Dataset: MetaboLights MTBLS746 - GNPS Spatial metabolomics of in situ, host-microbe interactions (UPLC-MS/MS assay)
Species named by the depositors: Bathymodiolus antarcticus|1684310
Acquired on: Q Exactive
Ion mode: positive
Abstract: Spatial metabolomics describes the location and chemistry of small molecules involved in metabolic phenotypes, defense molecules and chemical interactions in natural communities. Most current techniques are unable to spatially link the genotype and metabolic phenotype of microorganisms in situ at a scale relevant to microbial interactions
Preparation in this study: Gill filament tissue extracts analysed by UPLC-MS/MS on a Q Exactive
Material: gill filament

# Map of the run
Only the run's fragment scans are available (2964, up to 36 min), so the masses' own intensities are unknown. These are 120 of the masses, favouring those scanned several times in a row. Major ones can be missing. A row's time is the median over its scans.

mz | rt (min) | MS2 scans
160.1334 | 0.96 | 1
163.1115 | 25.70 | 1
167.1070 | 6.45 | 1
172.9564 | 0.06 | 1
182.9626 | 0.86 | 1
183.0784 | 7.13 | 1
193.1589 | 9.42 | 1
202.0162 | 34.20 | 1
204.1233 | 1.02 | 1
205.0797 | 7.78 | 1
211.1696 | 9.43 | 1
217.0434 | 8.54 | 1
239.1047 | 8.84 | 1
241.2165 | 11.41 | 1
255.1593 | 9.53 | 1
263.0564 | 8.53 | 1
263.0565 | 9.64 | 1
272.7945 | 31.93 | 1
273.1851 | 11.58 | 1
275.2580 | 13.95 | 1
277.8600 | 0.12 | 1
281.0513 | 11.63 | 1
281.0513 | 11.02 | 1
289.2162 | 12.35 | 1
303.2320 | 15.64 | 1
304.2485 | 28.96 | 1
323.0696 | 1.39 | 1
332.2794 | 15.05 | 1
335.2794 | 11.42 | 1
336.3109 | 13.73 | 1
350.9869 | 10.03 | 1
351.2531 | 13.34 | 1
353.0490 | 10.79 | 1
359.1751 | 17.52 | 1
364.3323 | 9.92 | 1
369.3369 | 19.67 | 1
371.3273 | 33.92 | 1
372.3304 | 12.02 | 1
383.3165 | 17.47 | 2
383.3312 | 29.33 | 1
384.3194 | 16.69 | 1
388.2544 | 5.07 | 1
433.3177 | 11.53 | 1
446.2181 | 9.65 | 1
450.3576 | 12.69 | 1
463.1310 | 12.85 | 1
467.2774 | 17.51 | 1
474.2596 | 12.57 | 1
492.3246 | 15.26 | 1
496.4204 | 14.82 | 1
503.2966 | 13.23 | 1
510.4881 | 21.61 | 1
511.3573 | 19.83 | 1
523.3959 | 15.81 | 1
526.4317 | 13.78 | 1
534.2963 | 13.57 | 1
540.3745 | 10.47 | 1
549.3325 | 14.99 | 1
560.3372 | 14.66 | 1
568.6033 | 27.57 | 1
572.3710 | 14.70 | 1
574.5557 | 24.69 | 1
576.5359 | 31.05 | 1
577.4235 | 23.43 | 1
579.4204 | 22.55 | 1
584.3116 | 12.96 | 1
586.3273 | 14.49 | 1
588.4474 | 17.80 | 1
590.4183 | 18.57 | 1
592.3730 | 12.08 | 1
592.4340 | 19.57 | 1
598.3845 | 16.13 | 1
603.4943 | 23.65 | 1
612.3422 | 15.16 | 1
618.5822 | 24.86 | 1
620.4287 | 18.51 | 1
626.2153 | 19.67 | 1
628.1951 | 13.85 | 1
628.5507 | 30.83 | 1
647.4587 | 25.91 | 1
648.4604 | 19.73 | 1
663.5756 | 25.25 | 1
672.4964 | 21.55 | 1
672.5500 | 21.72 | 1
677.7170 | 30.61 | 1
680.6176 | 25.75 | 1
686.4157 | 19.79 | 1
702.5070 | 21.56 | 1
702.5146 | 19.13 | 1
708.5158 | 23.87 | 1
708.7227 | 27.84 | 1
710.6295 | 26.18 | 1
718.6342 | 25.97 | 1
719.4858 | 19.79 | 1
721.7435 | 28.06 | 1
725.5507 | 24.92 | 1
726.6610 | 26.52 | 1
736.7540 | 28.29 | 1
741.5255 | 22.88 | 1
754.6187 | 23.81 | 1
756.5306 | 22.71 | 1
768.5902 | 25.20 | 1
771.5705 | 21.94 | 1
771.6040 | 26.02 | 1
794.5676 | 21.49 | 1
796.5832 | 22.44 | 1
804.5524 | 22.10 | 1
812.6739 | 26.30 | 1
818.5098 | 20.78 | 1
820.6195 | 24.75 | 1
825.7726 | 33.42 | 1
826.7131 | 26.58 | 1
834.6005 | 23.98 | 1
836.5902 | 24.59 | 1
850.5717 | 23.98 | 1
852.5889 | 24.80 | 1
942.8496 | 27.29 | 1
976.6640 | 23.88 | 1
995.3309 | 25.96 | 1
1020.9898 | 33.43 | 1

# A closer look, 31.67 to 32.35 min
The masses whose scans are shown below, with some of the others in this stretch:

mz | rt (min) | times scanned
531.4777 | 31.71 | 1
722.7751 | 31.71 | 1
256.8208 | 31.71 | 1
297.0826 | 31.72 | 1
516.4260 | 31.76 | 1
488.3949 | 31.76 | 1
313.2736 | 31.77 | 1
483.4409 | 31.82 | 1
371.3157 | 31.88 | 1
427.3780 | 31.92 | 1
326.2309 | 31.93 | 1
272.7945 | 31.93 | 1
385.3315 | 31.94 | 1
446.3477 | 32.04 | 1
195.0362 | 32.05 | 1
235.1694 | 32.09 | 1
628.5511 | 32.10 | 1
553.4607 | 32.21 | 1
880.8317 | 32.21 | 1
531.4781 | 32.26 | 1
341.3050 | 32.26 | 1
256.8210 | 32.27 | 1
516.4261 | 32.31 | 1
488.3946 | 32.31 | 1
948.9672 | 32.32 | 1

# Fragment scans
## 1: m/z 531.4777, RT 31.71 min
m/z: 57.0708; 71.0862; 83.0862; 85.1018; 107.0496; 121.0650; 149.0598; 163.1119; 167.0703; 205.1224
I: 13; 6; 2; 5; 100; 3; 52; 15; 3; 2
[M+H]+ of C35H62O3; probably Irganox 1076, CCCCCCCCCCCCCCCCCCOC(=O)CCc1cc(C(C)(C)C)c(O)c(C(C)(C)C)c1 or a near isomer. (p = 0.77). Class: Fatty Acyls.
Fragment ions: 57.0708 = C4H9+; 71.0862 = C5H11+; 85.1018 = C6H13+; 107.0496 = C7H7O+; 149.0598 = C9H9O2+; 163.1119 = C11H15O+

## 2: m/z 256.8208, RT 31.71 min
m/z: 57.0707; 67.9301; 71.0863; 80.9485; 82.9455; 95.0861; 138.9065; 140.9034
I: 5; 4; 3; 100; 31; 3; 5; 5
Likely inorganic or metal-containing ion. (p = 0.80)

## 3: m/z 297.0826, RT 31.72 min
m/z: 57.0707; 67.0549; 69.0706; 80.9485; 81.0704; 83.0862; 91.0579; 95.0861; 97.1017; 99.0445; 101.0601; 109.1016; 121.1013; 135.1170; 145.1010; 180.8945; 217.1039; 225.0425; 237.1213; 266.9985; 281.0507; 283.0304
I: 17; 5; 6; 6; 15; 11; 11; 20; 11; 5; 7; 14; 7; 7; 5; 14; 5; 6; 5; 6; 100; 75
Fragments with one fitting formula: 101.0601 C5H9O2+, 95.0861 C7H11+, 83.0862 C6H11+, 81.0704 C6H9+, 69.0706 C5H9+. No formula scored well. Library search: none.

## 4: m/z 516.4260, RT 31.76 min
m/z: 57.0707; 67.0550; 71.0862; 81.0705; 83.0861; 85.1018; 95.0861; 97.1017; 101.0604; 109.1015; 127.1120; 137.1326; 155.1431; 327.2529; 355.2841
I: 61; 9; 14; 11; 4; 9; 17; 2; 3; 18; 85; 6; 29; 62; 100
Composition C29H58NO6+; not identified further. (p = 1.00). Class: Glycerolipids.
Fragment ions: 57.0707 = C4H9+; 67.0550 = C5H7+; 71.0862 = C5H11+; 81.0705 = C6H9+; 83.0861 = C6H11+; 85.1018 = C6H13+; 95.0861 = C7H11+; 109.1015 = C8H13+; 127.1120 = C8H15O+; 137.1326 = C10H17+; 155.1431 = C10H19O+

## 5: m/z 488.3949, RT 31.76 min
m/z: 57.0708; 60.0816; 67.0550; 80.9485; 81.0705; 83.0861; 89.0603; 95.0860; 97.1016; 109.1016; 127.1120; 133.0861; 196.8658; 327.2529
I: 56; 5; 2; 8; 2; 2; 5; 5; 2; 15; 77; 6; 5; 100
Ion formula probably C27H54NO6+.
Fragment ions: 57.0708 = C4H9+; 95.0860 = C7H11+; 109.1016 = C8H13+; 127.1120 = C8H15O+

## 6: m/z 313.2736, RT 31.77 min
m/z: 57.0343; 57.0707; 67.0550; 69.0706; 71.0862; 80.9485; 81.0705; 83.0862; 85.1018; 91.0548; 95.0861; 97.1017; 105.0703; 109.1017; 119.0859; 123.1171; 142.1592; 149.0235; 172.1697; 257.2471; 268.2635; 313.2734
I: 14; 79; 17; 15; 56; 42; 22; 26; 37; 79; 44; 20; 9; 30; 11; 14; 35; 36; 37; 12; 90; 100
Composition C19H37O3+; not identified further. (p = 1.00).
Fragment ions: 57.0343 = C3H5O+; 57.0707 = C4H9+; 67.0550 = C5H7+; 69.0706 = C5H9+; 71.0862 = C5H11+; 81.0705 = C6H9+; 83.0862 = C6H11+; 85.1018 = C6H13+; 91.0548 = C7H7+; 95.0861 = C7H11+; 97.1017 = C7H13+; 105.0703 = C8H9+; 109.1017 = C8H13+; 119.0859 = C9H11+; 123.1171 = C9H15+; 313.2734 = C19H37O3+ precursor

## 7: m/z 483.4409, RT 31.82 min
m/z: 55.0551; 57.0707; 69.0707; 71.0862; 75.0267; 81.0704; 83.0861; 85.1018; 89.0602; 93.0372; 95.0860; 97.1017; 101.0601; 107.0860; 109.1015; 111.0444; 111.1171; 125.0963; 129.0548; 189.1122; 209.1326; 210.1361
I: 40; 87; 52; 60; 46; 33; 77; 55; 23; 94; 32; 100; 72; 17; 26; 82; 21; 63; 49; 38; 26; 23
Ion formula probably C30H59O4+. (p = 0.53).
Fragment ions: 55.0551 = C4H7+; 57.0707 = C4H9+; 69.0707 = C5H9+; 71.0862 = C5H11+; 81.0704 = C6H9+; 83.0861 = C6H11+; 85.1018 = C6H13+; 95.0860 = C7H11+; 97.1017 = C7H13+; 101.0601 = C5H9O2+; 107.0860 = C8H11+; 109.1015 = C8H13+; 111.0444 = C6H7O2+; 111.1171 = C8H15+; 125.0963 = C8H13O+; 129.0548 = C6H9O3+; 189.1122 = C9H17O4+

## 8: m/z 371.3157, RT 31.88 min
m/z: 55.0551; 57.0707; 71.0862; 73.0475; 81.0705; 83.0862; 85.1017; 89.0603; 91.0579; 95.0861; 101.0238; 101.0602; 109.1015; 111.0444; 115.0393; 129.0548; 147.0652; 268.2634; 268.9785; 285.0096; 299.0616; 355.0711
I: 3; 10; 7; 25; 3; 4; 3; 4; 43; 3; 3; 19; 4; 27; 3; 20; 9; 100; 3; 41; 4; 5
C22H43O4+; most likely C22H42O4 as [M+H]+. No structure assigned.

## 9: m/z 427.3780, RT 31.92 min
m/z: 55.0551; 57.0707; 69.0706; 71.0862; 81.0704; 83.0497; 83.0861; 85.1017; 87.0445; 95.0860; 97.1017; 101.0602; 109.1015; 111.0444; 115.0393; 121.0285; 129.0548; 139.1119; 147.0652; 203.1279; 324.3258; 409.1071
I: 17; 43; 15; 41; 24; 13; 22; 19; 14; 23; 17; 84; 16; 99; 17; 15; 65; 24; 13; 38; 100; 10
C26H51O4+; most likely C26H50O4 as [M+H]+. No structure assigned. (p = 0.97). Class: Fatty Acyls.
Candidates for C26H50O4 [M+H]+, with the chance of each: bis(8-methylnonyl) hexanedioate, CC(C)CCCCCCCOC(=O)CCCCC(=O)OCCCCCCCC(C)C: 0.06; 1-O-hexadecyl 6-O-(2-methylpropyl) hexanedioate, CCCCCCCCCCCCCCCCOC(=O)CCCCC(=O)OCC(C)C: 0.04; something else: 0.90
Fragment ions: 55.0551 = C4H7+; 57.0707 = C4H9+; 69.0706 = C5H9+; 71.0862 = C5H11+; 81.0704 = C6H9+; 83.0497 = C5H7O+; 83.0861 = C6H11+; 85.1017 = C6H13+; 87.0445 = C4H7O2+; 95.0860 = C7H11+; 97.1017 = C7H13+; 101.0602 = C5H9O2+; 109.1015 = C8H13+; 111.0444 = C6H7O2+; 115.0393 = C5H7O3+; 129.0548 = C6H9O3+; 139.1119 = C9H15O+; 147.0652 = C6H11O4+; 203.1279 = C10H19O4+

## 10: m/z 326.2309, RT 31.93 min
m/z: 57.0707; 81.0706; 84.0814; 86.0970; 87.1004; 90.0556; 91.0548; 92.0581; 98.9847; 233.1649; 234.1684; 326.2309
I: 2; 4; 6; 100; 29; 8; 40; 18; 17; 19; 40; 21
Fragments with one fitting formula: 91.0548 C7H7+, 90.0556 C3H8NO2+, 86.0970 C5H12N+, 84.0814 C5H10N+. Possible markers: 91.0548 (benzyl or tropylium), 86.0970 (leucine or isoleucine immonium). No formula scored well. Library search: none.

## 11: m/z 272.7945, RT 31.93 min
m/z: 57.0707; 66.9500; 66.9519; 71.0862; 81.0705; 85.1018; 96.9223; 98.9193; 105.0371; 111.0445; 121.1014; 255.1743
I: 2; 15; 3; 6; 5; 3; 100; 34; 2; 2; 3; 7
Fragments with one fitting formula: 71.0862 C5H11+. No formula scored well. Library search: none.

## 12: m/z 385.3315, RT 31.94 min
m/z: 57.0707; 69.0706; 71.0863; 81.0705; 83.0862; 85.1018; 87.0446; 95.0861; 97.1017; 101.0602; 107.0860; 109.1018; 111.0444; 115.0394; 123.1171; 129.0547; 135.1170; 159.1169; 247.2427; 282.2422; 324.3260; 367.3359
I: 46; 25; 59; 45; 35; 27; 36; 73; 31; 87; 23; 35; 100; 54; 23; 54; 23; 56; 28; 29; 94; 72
[M+H]+ of C23H44O4; a weak lead is 6-heptadecoxy-6-oxohexanoic acid, CCCCCCCCCCCCCCCCCOC(=O)CCCCC(=O)O or something close to it. (p = 0.51).
Candidates for C23H44O4 [M+H]+, with the chance of each: 6-heptadecoxy-6-oxohexanoic acid, CCCCCCCCCCCCCCCCCOC(=O)CCCCC(=O)O: 0.22; 6-heptadecan-9-yloxy-6-oxohexanoic acid, CCCCCCCCC(CCCCCCCC)OC(=O)CCCCC(=O)O: 0.06; something else: 0.72
Fragment ions: 57.0707 = C4H9+; 69.0706 = C5H9+; 71.0863 = C5H11+; 81.0705 = C6H9+; 83.0862 = C6H11+; 85.1018 = C6H13+; 87.0446 = C4H7O2+; 95.0861 = C7H11+; 97.1017 = C7H13+; 101.0602 = C5H9O2+; 107.0860 = C8H11+; 109.1018 = C8H13+; 111.0444 = C6H7O2+; 115.0394 = C5H7O3+; 123.1171 = C9H15+; 129.0547 = C6H9O3+; 135.1170 = C10H15+; 159.1169 = C12H15+

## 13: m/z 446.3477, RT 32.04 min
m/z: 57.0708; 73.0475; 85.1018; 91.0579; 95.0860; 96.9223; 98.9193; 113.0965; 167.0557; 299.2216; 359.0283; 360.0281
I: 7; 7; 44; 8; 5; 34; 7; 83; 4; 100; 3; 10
[M+NH4]+ of C24H44O6; best candidate, uncertain: Triheptanoin, CCCCCCC(=O)OCC(COC(=O)CCCCCC)OC(=O)CCCCCC.

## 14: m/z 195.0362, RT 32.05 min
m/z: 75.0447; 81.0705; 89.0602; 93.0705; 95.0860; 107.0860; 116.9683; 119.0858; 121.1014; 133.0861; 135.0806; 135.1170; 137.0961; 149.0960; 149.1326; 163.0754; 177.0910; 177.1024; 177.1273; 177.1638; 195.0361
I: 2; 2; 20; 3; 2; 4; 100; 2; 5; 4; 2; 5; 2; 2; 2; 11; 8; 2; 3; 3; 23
No formula scored well. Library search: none.

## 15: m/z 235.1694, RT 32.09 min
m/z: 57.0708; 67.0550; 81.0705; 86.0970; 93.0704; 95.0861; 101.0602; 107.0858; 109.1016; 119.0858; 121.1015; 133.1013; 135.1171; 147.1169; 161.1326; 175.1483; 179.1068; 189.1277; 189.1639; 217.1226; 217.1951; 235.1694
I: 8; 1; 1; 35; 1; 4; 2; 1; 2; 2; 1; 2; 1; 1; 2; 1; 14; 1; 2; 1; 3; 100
Neutral losses: C4H8 to 179.1068. Fragments with one fitting formula: 109.1016 C8H13+, 101.0602 C5H9O2+, 95.0861 C7H11+, 86.0970 C5H12N+. Possible markers: 86.0970 (leucine or isoleucine immonium). No formula scored well. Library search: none.

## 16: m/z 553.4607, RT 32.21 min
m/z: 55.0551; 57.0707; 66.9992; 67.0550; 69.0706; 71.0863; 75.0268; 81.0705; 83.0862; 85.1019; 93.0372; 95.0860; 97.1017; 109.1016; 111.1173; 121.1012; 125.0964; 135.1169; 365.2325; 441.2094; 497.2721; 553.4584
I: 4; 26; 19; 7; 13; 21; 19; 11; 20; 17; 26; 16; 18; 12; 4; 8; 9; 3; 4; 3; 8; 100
[M+Na]+ of C35H62O3; probably Irganox 1076, CCCCCCCCCCCCCCCCCCOC(=O)CCc1cc(C(C)(C)C)c(O)c(C(C)(C)C)c1 or a near isomer. (p = 0.71). Class: Fatty Acyls. Another ion of the same compound would help confirm this.
Fragment ions: 55.0551 = C4H7+; 57.0707 = C4H9+; 67.0550 = C5H7+; 69.0706 = C5H9+; 71.0863 = C5H11+; 81.0705 = C6H9+; 83.0862 = C6H11+; 85.1019 = C6H13+; 95.0860 = C7H11+; 97.1017 = C7H13+; 109.1016 = C8H13+; 111.1173 = C8H15+; 121.1012 = C9H13+; 125.0964 = C8H13O+; 135.1169 = C10H15+; 553.4584 = C35H62NaO3+ precursor

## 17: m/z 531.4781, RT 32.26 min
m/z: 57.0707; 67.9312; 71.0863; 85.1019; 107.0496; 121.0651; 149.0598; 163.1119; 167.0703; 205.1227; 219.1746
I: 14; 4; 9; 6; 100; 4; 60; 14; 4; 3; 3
[M+H]+ of C35H62O3; probably Irganox 1076, CCCCCCCCCCCCCCCCCCOC(=O)CCc1cc(C(C)(C)C)c(O)c(C(C)(C)C)c1 or a near isomer. (p = 0.77). Class: Fatty Acyls.
Fragment ions: 57.0707 = C4H9+; 71.0863 = C5H11+; 85.1019 = C6H13+; 107.0496 = C7H7O+; 149.0598 = C9H9O2+; 163.1119 = C11H15O+; 167.0703 = C9H11O3+

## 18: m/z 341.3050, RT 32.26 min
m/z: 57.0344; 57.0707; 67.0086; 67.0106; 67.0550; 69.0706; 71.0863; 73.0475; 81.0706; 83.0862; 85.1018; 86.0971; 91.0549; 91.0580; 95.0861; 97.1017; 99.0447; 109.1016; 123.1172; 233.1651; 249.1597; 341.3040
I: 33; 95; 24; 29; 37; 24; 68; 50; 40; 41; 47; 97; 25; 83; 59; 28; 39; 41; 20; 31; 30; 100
Fragments with one fitting formula: 123.1172 C9H15+, 109.1016 C8H13+, 99.0447 C5H7O2+, 97.1017 C7H13+, 95.0861 C7H11+, 91.0549 C7H7+, 86.0971 C5H12N+, 85.1018 C6H13+, 83.0862 C6H11+, 81.0706 C6H9+, 71.0863 C5H11+, 69.0706 C5H9+, 67.0550 C5H7+. Possible markers: 91.0549 (benzyl or tropylium), 86.0971 (leucine or isoleucine immonium). No formula scored well. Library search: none.

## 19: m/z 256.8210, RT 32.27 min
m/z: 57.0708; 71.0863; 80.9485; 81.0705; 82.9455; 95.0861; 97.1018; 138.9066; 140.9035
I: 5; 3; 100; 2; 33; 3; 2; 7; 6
Likely inorganic or metal-containing ion. (p = 0.80)

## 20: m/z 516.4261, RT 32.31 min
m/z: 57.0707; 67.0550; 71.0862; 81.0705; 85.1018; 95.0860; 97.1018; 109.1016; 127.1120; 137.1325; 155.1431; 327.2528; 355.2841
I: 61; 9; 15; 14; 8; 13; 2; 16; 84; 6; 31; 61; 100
Composition C29H58NO6+; not identified further. (p = 1.00).
Fragment ions: 57.0707 = C4H9+; 67.0550 = C5H7+; 71.0862 = C5H11+; 81.0705 = C6H9+; 85.1018 = C6H13+; 95.0860 = C7H11+; 109.1016 = C8H13+; 127.1120 = C8H15O+; 137.1325 = C10H17+; 155.1431 = C10H19O+

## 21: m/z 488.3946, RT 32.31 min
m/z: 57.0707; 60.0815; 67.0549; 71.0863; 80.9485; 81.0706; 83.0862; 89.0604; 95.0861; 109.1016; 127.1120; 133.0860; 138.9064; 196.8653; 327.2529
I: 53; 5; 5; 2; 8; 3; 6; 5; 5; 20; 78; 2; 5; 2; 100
Ion formula probably C27H54NO6+.
Fragment ions: 57.0707 = C4H9+; 67.0549 = C5H7+; 83.0862 = C6H11+; 95.0861 = C7H11+; 109.1016 = C8H13+; 127.1120 = C8H15O+

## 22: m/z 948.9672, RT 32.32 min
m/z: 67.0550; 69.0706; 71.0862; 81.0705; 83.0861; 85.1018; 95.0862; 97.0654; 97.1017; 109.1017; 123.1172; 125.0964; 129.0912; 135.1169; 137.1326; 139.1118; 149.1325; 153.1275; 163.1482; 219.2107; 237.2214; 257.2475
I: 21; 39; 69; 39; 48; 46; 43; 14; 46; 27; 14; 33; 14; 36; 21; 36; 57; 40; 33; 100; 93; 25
Fragments with one fitting formula: 163.1482 C12H19+, 153.1275 C10H17O+, 149.1325 C11H17+, 139.1118 C9H15O+, 137.1326 C10H17+, 135.1169 C10H15+, 129.0912 C7H13O2+, 125.0964 C8H13O+, 123.1172 C9H15+, 109.1017 C8H13+, 97.1017 C7H13+, 97.0654 C6H9O+, 95.0862 C7H11+, 85.1018 C6H13+, 83.0861 C6H11+, 81.0705 C6H9+, 71.0862 C5H11+, 69.0706 C5H9+, 67.0550 C5H7+. No formula scored well. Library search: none.

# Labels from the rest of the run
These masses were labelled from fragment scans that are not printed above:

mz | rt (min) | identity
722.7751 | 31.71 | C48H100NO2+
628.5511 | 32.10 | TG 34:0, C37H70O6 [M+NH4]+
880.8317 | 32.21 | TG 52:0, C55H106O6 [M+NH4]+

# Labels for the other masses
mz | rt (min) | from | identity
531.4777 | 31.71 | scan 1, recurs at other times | likely Irganox 1076 or an isomer, C35H62O3 [M+H]+, usually a lab contaminant (perhaps background, or a peak's tail)
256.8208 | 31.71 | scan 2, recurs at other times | probably an inorganic or metal-containing ion (perhaps background, or a peak's tail)
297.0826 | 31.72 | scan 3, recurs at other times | unknown (perhaps background, or a peak's tail)
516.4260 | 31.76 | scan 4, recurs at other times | C29H58NO6+ (perhaps background, or a peak's tail)
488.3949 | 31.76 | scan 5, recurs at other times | tentatively C27H54NO6+ (perhaps background, or a peak's tail)
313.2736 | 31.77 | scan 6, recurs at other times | C19H37O3+ (perhaps background, or a peak's tail)
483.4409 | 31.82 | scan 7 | tentatively C30H59O4+
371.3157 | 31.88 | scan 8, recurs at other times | probably C22H42O4 [M+H]+ (perhaps background, or a peak's tail)
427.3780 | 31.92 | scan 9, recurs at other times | probably C26H50O4 [M+H]+ (perhaps background, or a peak's tail)
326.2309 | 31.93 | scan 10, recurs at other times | unknown (perhaps background, or a peak's tail)
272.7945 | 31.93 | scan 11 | unknown
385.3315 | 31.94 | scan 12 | tentatively 6-heptadecoxy-6-oxohexanoic acid or an isomer, C23H44O4 [M+H]+
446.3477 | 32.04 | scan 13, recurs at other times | tentatively Triheptanoin, C24H44O6 [M+NH4]+, often an added standard (perhaps background, or a peak's tail)
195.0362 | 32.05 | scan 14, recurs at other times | unknown (perhaps background, or a peak's tail)
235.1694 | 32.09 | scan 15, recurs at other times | unknown (perhaps background, or a peak's tail)
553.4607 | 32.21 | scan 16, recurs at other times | likely Irganox 1076 or an isomer, C35H62O3 [M+Na]+, usually a lab contaminant (perhaps background, or a peak's tail)
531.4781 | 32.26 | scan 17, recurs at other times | likely Irganox 1076 or an isomer, C35H62O3 [M+H]+, usually a lab contaminant (perhaps background, or a peak's tail)
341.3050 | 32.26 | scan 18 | unknown
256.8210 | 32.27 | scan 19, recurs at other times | probably an inorganic or metal-containing ion (perhaps background, or a peak's tail)
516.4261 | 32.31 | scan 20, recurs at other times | C29H58NO6+ (perhaps background, or a peak's tail)
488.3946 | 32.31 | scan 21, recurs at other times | tentatively C27H54NO6+ (perhaps background, or a peak's tail)
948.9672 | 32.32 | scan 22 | unknown